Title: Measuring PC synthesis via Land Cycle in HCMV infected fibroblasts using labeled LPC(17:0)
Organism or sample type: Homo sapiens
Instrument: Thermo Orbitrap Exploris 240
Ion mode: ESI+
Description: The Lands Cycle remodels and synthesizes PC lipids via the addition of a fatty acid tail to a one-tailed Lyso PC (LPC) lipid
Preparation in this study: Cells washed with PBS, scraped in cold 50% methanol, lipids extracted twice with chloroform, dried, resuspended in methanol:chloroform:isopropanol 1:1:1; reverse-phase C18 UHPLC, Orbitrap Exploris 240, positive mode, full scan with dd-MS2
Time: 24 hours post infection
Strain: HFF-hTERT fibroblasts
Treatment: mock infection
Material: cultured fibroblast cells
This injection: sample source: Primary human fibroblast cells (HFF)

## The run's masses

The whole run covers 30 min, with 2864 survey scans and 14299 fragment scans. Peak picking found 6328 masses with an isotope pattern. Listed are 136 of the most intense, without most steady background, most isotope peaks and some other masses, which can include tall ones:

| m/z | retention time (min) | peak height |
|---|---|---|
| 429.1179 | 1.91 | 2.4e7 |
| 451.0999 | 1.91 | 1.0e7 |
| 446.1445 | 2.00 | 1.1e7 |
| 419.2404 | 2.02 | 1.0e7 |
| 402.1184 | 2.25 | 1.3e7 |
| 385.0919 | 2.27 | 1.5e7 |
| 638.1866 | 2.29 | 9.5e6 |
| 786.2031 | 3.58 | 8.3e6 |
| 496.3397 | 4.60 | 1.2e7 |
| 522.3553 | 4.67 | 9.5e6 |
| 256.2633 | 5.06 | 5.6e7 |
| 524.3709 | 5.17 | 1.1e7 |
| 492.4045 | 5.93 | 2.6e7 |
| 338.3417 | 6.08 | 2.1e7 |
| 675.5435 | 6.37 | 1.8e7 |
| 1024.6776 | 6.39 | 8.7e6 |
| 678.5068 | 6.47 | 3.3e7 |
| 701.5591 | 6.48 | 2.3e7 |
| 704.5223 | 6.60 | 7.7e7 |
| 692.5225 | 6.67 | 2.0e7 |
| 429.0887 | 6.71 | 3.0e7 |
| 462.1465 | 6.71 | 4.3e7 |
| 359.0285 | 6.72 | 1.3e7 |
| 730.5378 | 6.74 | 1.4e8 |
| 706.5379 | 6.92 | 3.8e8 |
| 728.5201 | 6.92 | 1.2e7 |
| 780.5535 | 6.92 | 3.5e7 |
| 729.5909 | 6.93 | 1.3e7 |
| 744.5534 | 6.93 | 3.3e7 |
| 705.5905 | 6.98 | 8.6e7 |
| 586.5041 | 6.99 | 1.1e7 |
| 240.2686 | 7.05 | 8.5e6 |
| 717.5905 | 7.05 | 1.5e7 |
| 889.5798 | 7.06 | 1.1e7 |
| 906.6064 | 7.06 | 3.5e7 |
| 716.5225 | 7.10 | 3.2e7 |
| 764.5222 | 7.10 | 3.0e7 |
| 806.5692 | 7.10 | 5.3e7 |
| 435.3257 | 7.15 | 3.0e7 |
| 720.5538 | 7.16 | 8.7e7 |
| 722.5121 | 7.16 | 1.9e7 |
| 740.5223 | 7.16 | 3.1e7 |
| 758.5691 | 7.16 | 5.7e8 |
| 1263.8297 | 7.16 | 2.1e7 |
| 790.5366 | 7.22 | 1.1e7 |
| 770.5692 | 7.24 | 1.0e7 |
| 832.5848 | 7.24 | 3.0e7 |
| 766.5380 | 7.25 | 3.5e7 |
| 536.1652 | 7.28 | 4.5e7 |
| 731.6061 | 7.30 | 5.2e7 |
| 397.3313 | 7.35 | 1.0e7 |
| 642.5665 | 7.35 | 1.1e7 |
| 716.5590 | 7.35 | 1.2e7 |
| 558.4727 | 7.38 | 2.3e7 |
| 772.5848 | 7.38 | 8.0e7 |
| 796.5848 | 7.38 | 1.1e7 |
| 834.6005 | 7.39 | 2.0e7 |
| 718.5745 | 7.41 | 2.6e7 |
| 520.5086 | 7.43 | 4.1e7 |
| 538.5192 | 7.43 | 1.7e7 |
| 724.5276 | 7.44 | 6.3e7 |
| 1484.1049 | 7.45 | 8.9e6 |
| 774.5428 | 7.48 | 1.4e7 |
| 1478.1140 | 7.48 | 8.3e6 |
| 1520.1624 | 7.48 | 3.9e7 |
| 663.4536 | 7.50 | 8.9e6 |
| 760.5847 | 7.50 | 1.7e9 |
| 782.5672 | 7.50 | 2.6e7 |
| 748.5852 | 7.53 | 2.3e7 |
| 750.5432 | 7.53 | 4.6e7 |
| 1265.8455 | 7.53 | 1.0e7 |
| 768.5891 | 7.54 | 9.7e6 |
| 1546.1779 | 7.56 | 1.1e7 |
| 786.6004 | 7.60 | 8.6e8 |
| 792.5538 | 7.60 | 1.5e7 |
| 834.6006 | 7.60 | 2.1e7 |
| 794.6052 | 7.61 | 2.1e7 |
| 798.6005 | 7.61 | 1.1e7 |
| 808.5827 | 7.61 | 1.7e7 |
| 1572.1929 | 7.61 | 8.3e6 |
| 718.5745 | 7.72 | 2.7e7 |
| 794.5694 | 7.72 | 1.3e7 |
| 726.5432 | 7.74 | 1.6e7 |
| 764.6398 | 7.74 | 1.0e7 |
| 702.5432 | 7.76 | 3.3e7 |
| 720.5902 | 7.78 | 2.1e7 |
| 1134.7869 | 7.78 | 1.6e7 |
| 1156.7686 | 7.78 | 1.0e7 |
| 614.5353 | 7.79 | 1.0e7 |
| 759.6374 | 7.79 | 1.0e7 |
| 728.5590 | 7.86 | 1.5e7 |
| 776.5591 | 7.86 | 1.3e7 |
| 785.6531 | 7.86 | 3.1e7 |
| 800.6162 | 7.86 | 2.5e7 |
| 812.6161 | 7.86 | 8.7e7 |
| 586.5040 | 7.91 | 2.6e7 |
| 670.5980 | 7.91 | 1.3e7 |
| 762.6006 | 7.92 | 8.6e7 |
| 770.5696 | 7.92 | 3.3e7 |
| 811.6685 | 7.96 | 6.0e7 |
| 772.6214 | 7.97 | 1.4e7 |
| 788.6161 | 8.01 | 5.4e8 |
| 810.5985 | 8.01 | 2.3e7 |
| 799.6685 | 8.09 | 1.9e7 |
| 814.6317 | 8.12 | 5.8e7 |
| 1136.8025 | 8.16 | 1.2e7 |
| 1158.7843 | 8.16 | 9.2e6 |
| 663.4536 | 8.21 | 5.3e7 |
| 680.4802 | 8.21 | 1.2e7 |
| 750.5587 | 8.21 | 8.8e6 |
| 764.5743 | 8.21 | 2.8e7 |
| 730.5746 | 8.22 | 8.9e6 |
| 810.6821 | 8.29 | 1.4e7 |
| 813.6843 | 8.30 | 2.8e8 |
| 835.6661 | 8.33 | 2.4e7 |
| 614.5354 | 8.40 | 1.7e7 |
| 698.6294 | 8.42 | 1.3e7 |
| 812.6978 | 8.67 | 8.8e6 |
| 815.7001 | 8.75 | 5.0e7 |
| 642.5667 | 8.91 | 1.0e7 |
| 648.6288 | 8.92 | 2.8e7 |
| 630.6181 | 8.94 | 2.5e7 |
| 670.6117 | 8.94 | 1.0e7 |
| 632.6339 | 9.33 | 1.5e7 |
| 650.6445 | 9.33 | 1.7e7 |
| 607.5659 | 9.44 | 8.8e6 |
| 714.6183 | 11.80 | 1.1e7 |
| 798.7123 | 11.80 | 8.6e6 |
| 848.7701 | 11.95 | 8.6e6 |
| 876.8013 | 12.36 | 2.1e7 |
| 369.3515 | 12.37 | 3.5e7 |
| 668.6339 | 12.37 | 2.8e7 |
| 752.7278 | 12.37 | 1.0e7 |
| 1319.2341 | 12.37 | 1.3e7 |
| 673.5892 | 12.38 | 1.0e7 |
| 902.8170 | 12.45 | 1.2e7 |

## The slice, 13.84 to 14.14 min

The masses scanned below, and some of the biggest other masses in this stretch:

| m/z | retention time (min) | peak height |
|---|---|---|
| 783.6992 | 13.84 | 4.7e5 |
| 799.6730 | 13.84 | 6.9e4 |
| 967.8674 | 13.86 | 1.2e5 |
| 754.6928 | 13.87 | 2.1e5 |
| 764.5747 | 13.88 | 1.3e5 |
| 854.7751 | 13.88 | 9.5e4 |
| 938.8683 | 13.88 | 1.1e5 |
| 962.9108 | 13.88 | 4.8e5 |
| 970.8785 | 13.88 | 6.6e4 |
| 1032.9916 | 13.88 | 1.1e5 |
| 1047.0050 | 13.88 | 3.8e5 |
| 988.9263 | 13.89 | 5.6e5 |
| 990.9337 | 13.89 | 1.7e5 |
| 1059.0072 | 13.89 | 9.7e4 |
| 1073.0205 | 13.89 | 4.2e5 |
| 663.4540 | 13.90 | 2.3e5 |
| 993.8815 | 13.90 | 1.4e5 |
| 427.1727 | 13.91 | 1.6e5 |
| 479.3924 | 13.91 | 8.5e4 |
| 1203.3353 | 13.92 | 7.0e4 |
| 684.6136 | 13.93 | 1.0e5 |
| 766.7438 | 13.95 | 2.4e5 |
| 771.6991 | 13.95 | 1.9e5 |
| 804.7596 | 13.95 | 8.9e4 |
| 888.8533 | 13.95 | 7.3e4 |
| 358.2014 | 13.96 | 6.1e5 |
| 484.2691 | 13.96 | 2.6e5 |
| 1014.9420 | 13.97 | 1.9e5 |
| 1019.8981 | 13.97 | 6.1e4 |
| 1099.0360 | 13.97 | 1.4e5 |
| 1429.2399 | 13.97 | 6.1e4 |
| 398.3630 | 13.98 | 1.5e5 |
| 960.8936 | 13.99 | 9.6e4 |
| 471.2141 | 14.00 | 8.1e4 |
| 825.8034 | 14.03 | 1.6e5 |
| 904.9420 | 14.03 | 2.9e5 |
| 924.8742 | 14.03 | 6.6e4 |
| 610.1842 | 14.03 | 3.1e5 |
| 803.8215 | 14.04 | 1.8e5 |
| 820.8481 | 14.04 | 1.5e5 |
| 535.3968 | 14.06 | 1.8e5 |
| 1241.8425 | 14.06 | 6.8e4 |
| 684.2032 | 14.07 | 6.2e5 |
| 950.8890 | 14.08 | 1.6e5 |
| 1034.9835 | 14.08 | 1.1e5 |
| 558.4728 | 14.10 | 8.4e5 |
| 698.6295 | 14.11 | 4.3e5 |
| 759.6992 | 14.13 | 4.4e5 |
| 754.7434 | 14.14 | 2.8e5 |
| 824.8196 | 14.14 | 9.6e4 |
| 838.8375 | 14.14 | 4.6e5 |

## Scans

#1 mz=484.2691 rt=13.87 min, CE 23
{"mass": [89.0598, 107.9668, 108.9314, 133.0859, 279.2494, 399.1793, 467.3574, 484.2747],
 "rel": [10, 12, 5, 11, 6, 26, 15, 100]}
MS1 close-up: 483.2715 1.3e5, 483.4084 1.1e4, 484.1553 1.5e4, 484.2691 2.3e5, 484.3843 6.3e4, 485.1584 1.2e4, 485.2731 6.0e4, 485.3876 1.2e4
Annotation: No confident formula. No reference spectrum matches.

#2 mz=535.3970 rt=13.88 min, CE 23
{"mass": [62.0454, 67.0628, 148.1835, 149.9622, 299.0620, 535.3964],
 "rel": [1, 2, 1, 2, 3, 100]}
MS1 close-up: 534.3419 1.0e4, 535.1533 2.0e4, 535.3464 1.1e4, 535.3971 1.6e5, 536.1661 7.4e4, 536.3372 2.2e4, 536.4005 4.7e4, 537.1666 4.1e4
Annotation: Ion formula probably C30H56NaO6+. Another ion of the same compound would help confirm this.

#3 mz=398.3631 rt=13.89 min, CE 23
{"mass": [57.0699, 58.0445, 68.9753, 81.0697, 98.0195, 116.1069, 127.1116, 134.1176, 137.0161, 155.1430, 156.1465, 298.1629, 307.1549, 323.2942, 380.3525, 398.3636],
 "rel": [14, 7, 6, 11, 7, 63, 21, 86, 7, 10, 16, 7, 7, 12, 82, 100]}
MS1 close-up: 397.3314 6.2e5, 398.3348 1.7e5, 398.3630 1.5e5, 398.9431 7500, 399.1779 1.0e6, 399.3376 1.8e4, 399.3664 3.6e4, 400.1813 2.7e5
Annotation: Tentatively the lipid FA 18:1 amide of diisopropanolamine (C24H47NO3, [M+H]+). The spectrum may be mixed.
Assigned peaks: 398.3636 = precursor; 380.3525 = C24H46NO2+; 323.2942 = C21H39O2+; 155.1430 = C10H19O+; 134.1176 = C6H16NO2+; 127.1116 = C8H15O+; 116.1069 = C6H14NO+; 81.0697 = C6H9+; 57.0699 = C4H9+

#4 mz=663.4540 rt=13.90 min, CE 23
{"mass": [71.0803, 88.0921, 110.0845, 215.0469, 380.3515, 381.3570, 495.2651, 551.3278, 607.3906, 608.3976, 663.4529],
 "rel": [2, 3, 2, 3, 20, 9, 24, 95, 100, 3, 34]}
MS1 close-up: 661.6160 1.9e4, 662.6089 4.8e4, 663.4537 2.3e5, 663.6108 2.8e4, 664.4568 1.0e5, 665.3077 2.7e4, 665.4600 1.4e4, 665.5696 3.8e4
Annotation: [M+H]+ of C42H63O4P, probably Tris(2,4-di-tert-butylphenyl)phosphate, CC(C)(C)c1ccc(OP(=O)(Oc2ccc(C(C)(C)C)cc2C(C)(C)C)Oc2ccc(C(C)(C)C)cc2C(C)(C)C)c(C(C)(C)C)c1. Class: Organic phosphoric acids and derivatives.
Ranked candidates for C42H63O4P [M+H]+: Tris(2,4-di-tert-butylphenyl)phosphate, CC(C)(C)c1ccc(OP(=O)(Oc2ccc(C(C)(C)C)cc2C(C)(C)C)Oc2ccc(C(C)(C)C)cc2C(C)(C)C)c(C(C)(C)C)c1: 0.78; something else: 0.22
Assigned peaks: 663.4529 = precursor; 607.3906 = C38H56O4P+; 551.3278 = C34H48O4P+; 495.2651 = C30H40O4P+

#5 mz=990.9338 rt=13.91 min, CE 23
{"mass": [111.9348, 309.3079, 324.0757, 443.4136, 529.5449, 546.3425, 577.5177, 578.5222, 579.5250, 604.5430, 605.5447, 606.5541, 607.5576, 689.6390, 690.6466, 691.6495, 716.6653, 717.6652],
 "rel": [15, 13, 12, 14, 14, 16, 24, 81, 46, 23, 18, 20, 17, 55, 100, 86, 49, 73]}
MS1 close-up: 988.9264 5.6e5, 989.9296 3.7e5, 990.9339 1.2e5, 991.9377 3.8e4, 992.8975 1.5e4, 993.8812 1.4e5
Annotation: Ion formula probably C63H122NO6+. What was isolated is the M+2 isotope of that ion.

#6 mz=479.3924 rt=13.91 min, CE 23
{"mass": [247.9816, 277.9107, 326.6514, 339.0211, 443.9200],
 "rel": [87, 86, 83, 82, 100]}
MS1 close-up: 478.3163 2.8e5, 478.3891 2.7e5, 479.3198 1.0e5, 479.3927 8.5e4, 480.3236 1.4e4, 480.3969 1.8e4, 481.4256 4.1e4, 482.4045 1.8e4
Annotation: The ion is C29H52NO4+. What was isolated is the M+1 isotope of that ion. The spectrum may be mixed.

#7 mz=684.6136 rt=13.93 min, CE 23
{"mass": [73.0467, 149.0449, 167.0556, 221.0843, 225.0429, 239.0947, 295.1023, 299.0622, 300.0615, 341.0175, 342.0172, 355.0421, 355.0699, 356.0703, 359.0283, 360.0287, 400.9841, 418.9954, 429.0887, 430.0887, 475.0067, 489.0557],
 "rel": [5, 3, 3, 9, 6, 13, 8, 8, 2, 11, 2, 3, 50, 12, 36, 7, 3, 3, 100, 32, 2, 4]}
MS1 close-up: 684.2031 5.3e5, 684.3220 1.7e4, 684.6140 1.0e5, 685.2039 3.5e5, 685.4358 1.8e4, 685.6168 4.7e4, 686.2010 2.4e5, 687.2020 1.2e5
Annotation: Reads as siloxane background ion. The spectrum may be mixed.

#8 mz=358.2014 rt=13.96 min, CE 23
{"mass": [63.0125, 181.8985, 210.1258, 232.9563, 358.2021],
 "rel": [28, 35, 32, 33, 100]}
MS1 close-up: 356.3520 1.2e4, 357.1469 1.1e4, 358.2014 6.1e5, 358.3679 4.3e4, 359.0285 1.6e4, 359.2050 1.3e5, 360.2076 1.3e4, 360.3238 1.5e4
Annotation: Ion formula probably C21H28NO4+.

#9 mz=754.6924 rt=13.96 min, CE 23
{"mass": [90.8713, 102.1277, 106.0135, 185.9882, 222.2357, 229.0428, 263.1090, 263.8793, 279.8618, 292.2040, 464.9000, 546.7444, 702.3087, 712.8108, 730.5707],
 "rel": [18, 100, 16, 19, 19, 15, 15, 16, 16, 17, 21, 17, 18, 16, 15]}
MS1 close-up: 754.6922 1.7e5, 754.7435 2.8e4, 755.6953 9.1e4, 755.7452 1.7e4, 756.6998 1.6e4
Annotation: Ion formula probably C46H92NO6+. This scan alone may not settle the call. Much of the strong signal is not assigned to this ion.

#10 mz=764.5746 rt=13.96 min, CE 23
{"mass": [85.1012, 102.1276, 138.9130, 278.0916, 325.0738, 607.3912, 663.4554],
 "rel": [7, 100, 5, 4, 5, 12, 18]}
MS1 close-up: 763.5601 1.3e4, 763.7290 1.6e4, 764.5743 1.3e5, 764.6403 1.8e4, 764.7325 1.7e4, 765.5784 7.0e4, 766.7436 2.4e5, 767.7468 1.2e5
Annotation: No confident formula. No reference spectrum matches.

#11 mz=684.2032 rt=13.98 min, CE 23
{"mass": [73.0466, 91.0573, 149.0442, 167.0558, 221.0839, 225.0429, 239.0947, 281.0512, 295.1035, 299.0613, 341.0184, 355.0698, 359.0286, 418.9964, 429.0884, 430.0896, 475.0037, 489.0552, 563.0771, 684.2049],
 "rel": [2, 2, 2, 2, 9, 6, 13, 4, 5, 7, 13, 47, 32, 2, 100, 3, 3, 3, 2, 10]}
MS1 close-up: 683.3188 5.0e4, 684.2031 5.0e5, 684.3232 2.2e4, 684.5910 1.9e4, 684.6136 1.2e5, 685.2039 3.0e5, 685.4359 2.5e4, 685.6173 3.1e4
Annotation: Reads as siloxane background ion.

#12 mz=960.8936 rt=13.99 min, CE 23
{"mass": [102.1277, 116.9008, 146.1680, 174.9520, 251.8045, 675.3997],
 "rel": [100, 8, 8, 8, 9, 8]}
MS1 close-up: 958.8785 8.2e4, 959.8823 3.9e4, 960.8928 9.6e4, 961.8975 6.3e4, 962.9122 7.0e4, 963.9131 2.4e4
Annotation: The ion is C61H118NO6+. Class: Glycerolipids. This scan alone may not settle the call.

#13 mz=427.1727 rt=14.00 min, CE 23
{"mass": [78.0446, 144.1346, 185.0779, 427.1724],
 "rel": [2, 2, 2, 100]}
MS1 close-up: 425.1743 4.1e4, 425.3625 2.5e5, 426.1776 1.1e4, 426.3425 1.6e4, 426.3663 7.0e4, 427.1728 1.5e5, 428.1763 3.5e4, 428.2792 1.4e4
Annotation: Ion formula probably C22H28NaO7+.
Assigned peaks: 427.1724 = precursor; 185.0779 = C7H14NaO4+

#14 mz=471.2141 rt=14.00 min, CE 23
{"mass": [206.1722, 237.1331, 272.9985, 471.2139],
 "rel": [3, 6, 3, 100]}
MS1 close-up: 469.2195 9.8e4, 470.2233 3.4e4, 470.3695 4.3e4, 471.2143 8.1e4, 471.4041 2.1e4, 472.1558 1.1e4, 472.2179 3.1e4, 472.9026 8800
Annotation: Ion formula probably C25H36KO6+.

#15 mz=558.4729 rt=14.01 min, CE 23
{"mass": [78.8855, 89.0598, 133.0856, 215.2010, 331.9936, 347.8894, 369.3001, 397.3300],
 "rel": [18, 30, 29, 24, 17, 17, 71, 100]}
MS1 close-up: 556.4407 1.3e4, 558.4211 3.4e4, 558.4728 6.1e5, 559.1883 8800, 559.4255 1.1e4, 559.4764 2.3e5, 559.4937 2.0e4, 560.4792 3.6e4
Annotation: Ion formula probably C32H64NO6+.
Assigned peaks: 397.3300 = C24H45O4+; 369.3001 = C22H41O4+; 215.2010 = C13H27O2+

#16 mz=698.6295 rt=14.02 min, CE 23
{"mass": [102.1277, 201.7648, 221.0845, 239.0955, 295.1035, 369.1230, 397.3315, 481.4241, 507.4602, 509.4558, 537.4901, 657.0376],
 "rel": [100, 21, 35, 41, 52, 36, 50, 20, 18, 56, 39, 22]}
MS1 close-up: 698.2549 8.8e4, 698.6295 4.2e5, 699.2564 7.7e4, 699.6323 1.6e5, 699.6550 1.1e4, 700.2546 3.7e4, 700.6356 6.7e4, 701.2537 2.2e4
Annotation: The ion is C42H84NO6+.

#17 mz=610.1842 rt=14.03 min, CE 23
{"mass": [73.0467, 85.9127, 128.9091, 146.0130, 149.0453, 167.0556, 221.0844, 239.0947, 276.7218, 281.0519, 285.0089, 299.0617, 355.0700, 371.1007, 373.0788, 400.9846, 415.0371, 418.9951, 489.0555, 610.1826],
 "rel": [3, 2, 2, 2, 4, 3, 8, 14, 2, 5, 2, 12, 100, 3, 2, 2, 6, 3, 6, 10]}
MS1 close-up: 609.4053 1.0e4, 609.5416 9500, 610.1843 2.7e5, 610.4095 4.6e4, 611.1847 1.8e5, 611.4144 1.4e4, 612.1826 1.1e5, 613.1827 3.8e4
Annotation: Reads as siloxane background ion.

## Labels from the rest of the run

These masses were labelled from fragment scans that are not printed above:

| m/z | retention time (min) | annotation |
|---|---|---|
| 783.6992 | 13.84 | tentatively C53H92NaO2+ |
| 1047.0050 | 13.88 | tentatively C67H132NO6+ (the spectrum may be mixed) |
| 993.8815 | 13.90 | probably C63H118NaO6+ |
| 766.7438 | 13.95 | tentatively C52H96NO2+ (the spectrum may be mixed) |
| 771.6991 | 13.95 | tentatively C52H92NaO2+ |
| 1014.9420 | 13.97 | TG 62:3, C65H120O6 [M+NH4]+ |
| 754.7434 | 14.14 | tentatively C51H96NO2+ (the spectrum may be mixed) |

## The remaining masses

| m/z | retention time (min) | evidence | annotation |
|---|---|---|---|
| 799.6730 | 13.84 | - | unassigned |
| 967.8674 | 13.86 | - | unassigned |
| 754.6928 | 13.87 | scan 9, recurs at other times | tentatively C46H92NO6+ (the spectrum may be mixed) (perhaps background, or a peak's tail) |
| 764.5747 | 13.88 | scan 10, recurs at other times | unassigned (perhaps background, or a peak's tail) |
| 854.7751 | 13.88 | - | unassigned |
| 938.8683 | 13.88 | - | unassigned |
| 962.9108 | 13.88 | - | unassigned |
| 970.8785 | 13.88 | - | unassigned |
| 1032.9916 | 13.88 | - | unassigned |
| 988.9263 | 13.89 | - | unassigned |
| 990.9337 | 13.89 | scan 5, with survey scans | probably an isotope peak of 988.9263 |
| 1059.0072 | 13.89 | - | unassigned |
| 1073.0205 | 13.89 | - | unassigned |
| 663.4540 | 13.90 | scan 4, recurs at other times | likely Tris(2,4-di-tert-butylphenyl)phosphate, C42H63O4P [M+H]+, usually a lab contaminant (perhaps background, or a peak's tail) |
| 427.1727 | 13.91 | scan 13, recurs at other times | tentatively C22H28NaO7+ (perhaps background, or a peak's tail) |
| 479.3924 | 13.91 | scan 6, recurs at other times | perhaps an isotope peak of C29H52NO4+ (perhaps background, or a peak's tail) |
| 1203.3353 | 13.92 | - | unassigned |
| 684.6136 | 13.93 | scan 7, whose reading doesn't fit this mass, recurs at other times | unassigned (perhaps background, or a peak's tail) |
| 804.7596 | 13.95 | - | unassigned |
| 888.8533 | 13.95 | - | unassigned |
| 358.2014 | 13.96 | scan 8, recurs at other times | tentatively C21H28NO4+ (perhaps background, or a peak's tail) |
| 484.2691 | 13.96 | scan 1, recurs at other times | unassigned (perhaps background, or a peak's tail) |
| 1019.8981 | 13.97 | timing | probably [M+Na]+ of the molecule that gives 1014.9420 (TG 62:3) |
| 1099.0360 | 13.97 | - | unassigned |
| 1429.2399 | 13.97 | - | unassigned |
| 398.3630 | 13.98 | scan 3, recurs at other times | tentatively FA 18:1 amide of diisopropanolamine, C24H47NO3 [M+H]+ (the spectrum may be mixed), usually a lab contaminant (perhaps background, or a peak's tail) |
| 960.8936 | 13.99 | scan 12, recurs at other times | probably C61H118NO6+ (perhaps background, or a peak's tail) |
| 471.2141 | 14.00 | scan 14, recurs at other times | tentatively C25H36KO6+ (perhaps background, or a peak's tail) |
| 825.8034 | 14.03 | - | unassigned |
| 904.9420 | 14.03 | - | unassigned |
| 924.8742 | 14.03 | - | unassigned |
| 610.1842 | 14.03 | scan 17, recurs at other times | probably a siloxane background ion (perhaps background, or a peak's tail) |
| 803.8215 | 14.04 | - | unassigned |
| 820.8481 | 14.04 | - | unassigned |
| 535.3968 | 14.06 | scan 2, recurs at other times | tentatively C30H56NaO6+ (perhaps background, or a peak's tail) |
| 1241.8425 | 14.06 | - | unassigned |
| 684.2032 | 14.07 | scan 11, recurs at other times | probably a siloxane background ion (perhaps background, or a peak's tail) |
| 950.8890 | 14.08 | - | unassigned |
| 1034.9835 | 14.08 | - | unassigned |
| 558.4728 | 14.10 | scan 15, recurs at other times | tentatively C32H64NO6+ (perhaps background, or a peak's tail) |
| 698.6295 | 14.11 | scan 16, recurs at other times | probably C42H84NO6+ (perhaps background, or a peak's tail) |
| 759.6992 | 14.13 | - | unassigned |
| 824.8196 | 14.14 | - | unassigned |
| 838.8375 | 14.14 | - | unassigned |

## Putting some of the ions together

- At 13.97 min, 2 masses probably come from one molecule, TG 62:3 (C65H120O6): 1014.9420 [M+NH4]+ and 1019.8981 [M+Na]+.